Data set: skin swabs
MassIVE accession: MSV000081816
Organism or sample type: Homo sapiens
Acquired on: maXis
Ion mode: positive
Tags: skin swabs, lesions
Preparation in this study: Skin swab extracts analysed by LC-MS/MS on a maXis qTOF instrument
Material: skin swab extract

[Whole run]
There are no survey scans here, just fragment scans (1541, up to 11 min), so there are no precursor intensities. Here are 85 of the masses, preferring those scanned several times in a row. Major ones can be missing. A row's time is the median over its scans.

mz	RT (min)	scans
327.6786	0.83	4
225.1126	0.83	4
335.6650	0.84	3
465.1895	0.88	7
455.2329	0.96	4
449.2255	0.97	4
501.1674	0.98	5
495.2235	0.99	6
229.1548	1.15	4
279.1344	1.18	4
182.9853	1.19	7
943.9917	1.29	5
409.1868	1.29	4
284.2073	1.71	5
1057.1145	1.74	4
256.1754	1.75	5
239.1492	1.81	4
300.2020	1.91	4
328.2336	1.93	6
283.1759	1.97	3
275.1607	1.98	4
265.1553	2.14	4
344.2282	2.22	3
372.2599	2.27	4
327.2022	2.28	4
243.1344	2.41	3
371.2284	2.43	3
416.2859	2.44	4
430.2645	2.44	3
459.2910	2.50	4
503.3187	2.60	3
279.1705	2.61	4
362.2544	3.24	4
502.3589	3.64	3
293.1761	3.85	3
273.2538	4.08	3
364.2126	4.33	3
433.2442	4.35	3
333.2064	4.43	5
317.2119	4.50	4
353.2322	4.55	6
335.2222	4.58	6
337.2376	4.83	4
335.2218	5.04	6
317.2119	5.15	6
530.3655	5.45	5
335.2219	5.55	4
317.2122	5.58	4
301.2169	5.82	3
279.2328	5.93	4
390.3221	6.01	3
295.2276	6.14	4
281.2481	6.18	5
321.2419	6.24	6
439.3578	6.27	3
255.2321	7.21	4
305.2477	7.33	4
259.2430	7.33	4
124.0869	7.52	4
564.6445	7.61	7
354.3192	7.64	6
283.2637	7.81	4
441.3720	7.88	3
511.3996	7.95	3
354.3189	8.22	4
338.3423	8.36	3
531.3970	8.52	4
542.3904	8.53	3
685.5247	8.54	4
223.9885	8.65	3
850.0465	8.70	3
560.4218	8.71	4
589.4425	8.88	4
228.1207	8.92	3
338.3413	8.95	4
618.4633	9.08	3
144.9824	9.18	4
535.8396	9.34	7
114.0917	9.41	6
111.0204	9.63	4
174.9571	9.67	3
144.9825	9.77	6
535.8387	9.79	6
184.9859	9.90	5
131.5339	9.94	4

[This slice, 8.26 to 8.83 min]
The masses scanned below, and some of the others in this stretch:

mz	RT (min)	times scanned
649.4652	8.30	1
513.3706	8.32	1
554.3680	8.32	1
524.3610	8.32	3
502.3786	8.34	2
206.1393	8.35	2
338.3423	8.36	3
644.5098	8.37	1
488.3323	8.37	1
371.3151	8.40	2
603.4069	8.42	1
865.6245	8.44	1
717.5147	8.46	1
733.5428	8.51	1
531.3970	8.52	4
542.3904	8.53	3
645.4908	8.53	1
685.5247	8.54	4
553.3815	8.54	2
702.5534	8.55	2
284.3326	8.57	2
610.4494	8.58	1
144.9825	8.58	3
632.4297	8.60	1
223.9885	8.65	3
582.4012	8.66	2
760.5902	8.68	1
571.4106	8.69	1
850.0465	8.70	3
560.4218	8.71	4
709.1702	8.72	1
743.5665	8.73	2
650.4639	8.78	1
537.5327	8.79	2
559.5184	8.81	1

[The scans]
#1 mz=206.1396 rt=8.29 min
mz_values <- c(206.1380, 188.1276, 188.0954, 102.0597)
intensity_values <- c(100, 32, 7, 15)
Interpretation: Ion C9H20NO4+, likely [M+H]+ of C9H19NO4; structure open. Confidence 0.85.
Chance of each structure for C9H19NO4 [M+H]+: Dexpanthenol, CC(C)(CO)C(O)C(=O)NCCCO, p=38% | none of these, p=62%
Peak assignments: 188.1276 = C9H18NO3+ (loss of H2O) | 206.1380 = C9H20NO4+ (precursor)

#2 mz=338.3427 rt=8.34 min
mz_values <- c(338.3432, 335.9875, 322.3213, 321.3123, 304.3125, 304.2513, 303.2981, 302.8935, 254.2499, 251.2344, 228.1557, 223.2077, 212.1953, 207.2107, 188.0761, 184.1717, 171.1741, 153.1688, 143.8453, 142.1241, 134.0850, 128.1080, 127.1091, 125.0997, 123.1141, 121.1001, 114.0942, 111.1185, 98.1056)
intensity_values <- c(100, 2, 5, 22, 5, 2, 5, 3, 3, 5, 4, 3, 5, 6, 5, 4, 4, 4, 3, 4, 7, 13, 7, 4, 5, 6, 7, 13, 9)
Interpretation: A weak lead: FA 22:1 amide, C22H43NO, [M+H]+. Confidence 0.57.
Peak assignments: 111.1185 = C8H15+ | 121.1001 = C9H13+ | 128.1080 = C7H14NO+ | 142.1241 = C8H16NO+ (loss of C14H28) | 171.1741 = C11H23O+ (loss of C11H21N) | 184.1717 = C11H22NO+ (loss of C11H22) | 207.2107 = C15H27+ (loss of C7H17NO) | 223.2077 = C15H27O+ (loss of C7H17N) | 251.2344 = C17H31O+ (loss of C5H13N) | 254.2499 = C16H32NO+ (loss of C6H12) | 321.3123 = C22H41O+ (loss of NH3) | 338.3432 = C22H44NO+ (precursor)

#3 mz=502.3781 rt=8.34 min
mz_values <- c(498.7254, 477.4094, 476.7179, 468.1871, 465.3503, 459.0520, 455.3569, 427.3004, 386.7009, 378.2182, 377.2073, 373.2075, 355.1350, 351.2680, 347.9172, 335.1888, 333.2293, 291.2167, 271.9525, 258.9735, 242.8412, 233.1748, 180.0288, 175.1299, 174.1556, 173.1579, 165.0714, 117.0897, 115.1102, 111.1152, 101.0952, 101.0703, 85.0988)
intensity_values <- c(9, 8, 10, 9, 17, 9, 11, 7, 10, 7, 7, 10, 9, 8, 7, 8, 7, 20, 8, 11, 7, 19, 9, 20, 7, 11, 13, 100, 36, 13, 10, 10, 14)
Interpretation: Small ions: 111.1152 C8H15+, 101.0703 C4H9N2O+.

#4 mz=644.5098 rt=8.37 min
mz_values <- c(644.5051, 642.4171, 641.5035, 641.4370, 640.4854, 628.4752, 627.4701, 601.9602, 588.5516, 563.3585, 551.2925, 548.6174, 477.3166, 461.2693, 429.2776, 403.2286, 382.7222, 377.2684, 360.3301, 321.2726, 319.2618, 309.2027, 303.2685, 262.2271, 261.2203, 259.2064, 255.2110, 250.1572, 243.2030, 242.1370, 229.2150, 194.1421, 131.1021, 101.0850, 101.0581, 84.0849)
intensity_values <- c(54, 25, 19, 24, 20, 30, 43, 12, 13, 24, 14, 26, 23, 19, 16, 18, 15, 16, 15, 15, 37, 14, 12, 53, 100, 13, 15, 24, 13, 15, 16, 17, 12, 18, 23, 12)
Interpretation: Tentative formulas, best first: C36H70NO8+ 0.21.

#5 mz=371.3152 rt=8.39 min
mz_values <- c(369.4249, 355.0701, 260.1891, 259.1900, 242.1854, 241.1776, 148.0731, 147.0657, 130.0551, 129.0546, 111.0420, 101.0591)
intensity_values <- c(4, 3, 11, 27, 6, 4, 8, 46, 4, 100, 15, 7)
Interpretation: Tentative: Di(2-ethylhexyl) adipate (C22H42O4, [M+H]+), CCCCC(CC)COC(=O)CCCCC(=O)OCC(CC)CCCC, or a close isomer. Compound class: Lipids and lipid-like molecules > Fatty Acyls.
Peak assignments: 101.0591 = C5H9O2+ | 129.0546 = C6H9O3+ | 147.0657 = C6H11O4+ | 241.1776 = C14H25O3+ (loss of C8H18O) | 259.1900 = C14H27O4+ (loss of C8H16)

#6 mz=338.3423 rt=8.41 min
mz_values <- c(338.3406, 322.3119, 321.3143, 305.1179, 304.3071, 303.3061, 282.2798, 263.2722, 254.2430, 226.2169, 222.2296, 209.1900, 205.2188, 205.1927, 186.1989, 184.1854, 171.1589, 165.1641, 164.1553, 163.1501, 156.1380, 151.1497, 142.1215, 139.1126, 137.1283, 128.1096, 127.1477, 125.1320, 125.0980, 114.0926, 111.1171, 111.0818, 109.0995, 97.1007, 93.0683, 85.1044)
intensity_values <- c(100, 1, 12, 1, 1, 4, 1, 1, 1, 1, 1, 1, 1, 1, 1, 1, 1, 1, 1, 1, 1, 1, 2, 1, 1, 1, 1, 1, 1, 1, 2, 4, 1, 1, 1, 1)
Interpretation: A weak lead: FA 22:1 amide, C22H43NO, [M+H]+. Confidence 0.64.
Peak assignments: 93.0683 = C7H9+ | 97.1007 = C7H13+ | 109.0995 = C8H13+ | 111.0818 = C7H11O+ | 111.1171 = C8H15+ | 114.0926 = C6H12NO+ | 125.0980 = C8H13O+ | 125.1320 = C9H17+ | 127.1477 = C9H19+ | 139.1126 = C9H15O+ (loss of C13H29N) | 142.1215 = C8H16NO+ (loss of C14H28) | 151.1497 = C11H19+ (loss of C11H25NO) | 156.1380 = C9H18NO+ (loss of C13H26) | 163.1501 = C12H19+ | 165.1641 = C12H21+ (loss of C10H23NO) | 209.1900 = C14H25O+ (loss of C8H19N) | 226.2169 = C14H28NO+ (loss of C8H16) | 263.2722 = C19H35+ (loss of C3H9NO) | 282.2798 = C18H36NO+ (loss of C4H8) | 303.3061 = C22H39+ (loss of H2O + NH3) | 321.3143 = C22H41O+ (loss of NH3) | 322.3119 = C21H40NO+ (loss of CH4) | 338.3406 = C22H44NO+ (precursor)

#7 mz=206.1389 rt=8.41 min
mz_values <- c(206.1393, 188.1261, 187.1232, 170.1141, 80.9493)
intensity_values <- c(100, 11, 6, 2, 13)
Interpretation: Best ion formula, uncertain: C9H20NO4+.

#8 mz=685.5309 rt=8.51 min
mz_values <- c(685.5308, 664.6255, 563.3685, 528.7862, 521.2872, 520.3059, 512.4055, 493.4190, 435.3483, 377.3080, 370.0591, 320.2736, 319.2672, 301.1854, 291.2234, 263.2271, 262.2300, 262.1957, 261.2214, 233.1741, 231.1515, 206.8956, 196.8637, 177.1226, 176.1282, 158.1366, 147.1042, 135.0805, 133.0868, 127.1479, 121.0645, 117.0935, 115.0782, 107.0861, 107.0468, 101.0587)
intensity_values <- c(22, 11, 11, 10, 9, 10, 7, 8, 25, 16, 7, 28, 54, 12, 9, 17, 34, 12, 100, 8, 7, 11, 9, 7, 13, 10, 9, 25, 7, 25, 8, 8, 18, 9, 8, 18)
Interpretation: Small ions: 127.1479 C9H19+, 107.0861 C8H11+.

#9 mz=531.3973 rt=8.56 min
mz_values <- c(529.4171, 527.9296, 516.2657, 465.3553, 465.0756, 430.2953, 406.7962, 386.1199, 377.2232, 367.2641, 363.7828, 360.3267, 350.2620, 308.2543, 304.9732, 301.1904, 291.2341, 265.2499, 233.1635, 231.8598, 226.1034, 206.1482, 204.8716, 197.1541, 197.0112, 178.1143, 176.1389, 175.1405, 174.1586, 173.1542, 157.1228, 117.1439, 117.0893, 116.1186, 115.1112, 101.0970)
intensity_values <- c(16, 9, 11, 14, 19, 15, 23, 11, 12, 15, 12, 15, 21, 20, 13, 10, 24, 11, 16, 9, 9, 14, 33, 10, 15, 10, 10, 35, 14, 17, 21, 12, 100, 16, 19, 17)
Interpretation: Small ions: 174.1586 C8H20N3O+, 116.1186 C5H14N3+.

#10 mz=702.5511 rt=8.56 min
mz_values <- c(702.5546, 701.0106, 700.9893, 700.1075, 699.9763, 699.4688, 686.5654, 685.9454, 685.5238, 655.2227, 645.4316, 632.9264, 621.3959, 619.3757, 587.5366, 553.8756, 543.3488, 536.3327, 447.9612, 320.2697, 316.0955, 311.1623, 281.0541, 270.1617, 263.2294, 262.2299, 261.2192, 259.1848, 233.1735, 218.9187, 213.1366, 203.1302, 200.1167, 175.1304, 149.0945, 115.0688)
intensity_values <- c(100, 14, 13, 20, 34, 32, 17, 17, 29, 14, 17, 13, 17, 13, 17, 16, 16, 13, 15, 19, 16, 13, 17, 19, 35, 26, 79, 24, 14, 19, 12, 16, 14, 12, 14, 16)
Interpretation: Losses from the precursor: NH3 to 685.5238.

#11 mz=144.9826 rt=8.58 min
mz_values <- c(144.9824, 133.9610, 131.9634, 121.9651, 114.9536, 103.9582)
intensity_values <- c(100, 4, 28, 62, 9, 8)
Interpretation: Best ion formula, uncertain: C5H2N2NaS+. A better scan would help confirm this.

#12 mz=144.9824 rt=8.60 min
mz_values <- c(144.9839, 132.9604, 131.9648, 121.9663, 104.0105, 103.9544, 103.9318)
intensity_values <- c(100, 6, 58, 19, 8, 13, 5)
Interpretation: Best ion formula, uncertain: C5H2N2NaS+. A better scan would help confirm this.

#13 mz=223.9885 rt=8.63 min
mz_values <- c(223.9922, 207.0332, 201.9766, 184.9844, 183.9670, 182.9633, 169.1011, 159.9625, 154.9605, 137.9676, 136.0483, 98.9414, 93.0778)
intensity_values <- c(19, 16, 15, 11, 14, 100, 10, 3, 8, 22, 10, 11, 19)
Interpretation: Likely inorganic or metal-containing ion. A better scan would help confirm this. Confidence 0.77.

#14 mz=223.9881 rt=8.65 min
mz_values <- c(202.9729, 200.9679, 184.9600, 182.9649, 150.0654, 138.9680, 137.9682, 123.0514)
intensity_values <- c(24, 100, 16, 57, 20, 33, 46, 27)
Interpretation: Likely inorganic or metal-containing ion. A better scan would help confirm this. Confidence 0.78.

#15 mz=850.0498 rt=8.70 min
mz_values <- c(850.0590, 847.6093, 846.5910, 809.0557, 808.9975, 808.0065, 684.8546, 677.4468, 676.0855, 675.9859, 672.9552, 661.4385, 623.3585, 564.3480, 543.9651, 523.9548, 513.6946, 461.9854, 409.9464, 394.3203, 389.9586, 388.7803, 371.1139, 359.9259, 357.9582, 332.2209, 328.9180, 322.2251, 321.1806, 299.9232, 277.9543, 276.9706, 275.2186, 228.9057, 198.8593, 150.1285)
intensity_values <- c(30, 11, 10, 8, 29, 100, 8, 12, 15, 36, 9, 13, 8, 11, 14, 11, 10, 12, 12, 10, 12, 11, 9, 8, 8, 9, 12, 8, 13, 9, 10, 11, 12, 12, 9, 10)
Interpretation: Losses from the precursor: C3H6 to 808.0065. Small ions: 150.1285 C10H16N+.

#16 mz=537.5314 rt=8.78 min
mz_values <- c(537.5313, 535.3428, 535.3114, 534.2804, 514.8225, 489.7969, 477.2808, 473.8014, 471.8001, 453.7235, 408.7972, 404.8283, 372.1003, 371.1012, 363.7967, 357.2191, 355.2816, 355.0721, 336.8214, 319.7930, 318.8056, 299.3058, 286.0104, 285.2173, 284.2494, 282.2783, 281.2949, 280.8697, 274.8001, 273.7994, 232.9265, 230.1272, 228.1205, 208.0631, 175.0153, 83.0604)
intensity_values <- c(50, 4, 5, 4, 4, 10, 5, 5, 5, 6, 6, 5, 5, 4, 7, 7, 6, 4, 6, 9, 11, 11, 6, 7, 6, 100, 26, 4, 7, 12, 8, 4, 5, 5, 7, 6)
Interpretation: Tentatively N-[2-(hexadecanoylamino)ethyl]hexadecanamide, CCCCCCCCCCCCCCCC(=O)NCCNC(=O)CCCCCCCCCCCCCCC or a related isomer (C34H68N2O2, [M+H]+). Confidence 0.63. Likely class: Fatty Acyls. A better scan would help confirm this.
Peak assignments: 83.0604 = C4H7N2+ | 281.2949 = C18H37N2+ | 282.2783 = C18H36NO+ | 299.3058 = C18H39N2O+ | 537.5313 = C34H69N2O2+ (precursor)

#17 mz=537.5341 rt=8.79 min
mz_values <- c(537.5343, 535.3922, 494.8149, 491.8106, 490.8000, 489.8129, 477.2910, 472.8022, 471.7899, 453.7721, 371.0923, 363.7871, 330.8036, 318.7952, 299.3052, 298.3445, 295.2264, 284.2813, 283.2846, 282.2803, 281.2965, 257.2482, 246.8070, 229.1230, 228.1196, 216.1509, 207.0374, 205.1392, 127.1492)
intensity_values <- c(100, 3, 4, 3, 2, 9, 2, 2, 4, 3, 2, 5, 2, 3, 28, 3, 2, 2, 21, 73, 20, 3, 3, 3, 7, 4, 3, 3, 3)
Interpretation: Tentatively N-[2-(hexadecanoylamino)ethyl]hexadecanamide, CCCCCCCCCCCCCCCC(=O)NCCNC(=O)CCCCCCCCCCCCCCC or a related isomer (C34H68N2O2, [M+H]+). Confidence 0.63. Likely class: Fatty Acyls.
Peak assignments: 127.1492 = C9H19+ | 281.2965 = C18H37N2+ | 282.2803 = C18H36NO+ | 299.3052 = C18H39N2O+ | 537.5343 = C34H69N2O2+ (precursor)

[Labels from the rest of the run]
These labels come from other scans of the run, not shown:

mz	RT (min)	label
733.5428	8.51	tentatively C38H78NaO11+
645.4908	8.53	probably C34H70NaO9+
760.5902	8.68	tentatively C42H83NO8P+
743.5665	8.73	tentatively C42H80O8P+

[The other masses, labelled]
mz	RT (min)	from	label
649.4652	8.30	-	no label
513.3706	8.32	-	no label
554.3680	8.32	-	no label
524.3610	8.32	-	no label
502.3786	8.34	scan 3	no label
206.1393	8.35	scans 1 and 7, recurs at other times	probably C9H19NO4 [M+H]+ (perhaps background, or a peak's tail)
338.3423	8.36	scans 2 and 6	tentatively FA 22:1 amide, C22H43NO [M+H]+, usually a lab contaminant
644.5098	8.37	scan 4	no label
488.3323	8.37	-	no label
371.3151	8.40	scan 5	tentatively Di(2-ethylhexyl) adipate or an isomer, C22H42O4 [M+H]+, usually a lab contaminant
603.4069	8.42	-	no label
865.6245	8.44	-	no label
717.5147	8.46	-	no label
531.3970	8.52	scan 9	no label
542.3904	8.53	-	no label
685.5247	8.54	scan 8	no label
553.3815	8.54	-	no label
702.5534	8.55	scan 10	no label
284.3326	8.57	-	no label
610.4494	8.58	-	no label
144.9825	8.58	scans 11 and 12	tentatively C5H2N2NaS+
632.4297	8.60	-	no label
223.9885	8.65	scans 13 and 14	probably an inorganic or metal-containing ion
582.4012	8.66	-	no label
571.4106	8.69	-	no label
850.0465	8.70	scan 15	no label
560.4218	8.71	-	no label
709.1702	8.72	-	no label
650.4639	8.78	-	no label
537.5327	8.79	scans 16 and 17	tentatively N-[2-(hexadecanoylamino)ethyl]hexadecanamide or an isomer, C34H68N2O2 [M+H]+, usually a lab contaminant
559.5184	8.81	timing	probably [M+Na]+ of the molecule that gives 537.5327 (tentatively N-[2-(hexadecanoylamino)ethyl]hexadecanamide or an isomer), usually a lab contaminant

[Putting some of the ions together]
- At 8.79 min, 2 masses probably come from one molecule, tentatively N-[2-(hexadecanoylamino)ethyl]hexadecanamide or an isomer (C34H68N2O2), usually a lab contaminant: 537.5327 [M+H]+ and 559.5184 [M+Na]+.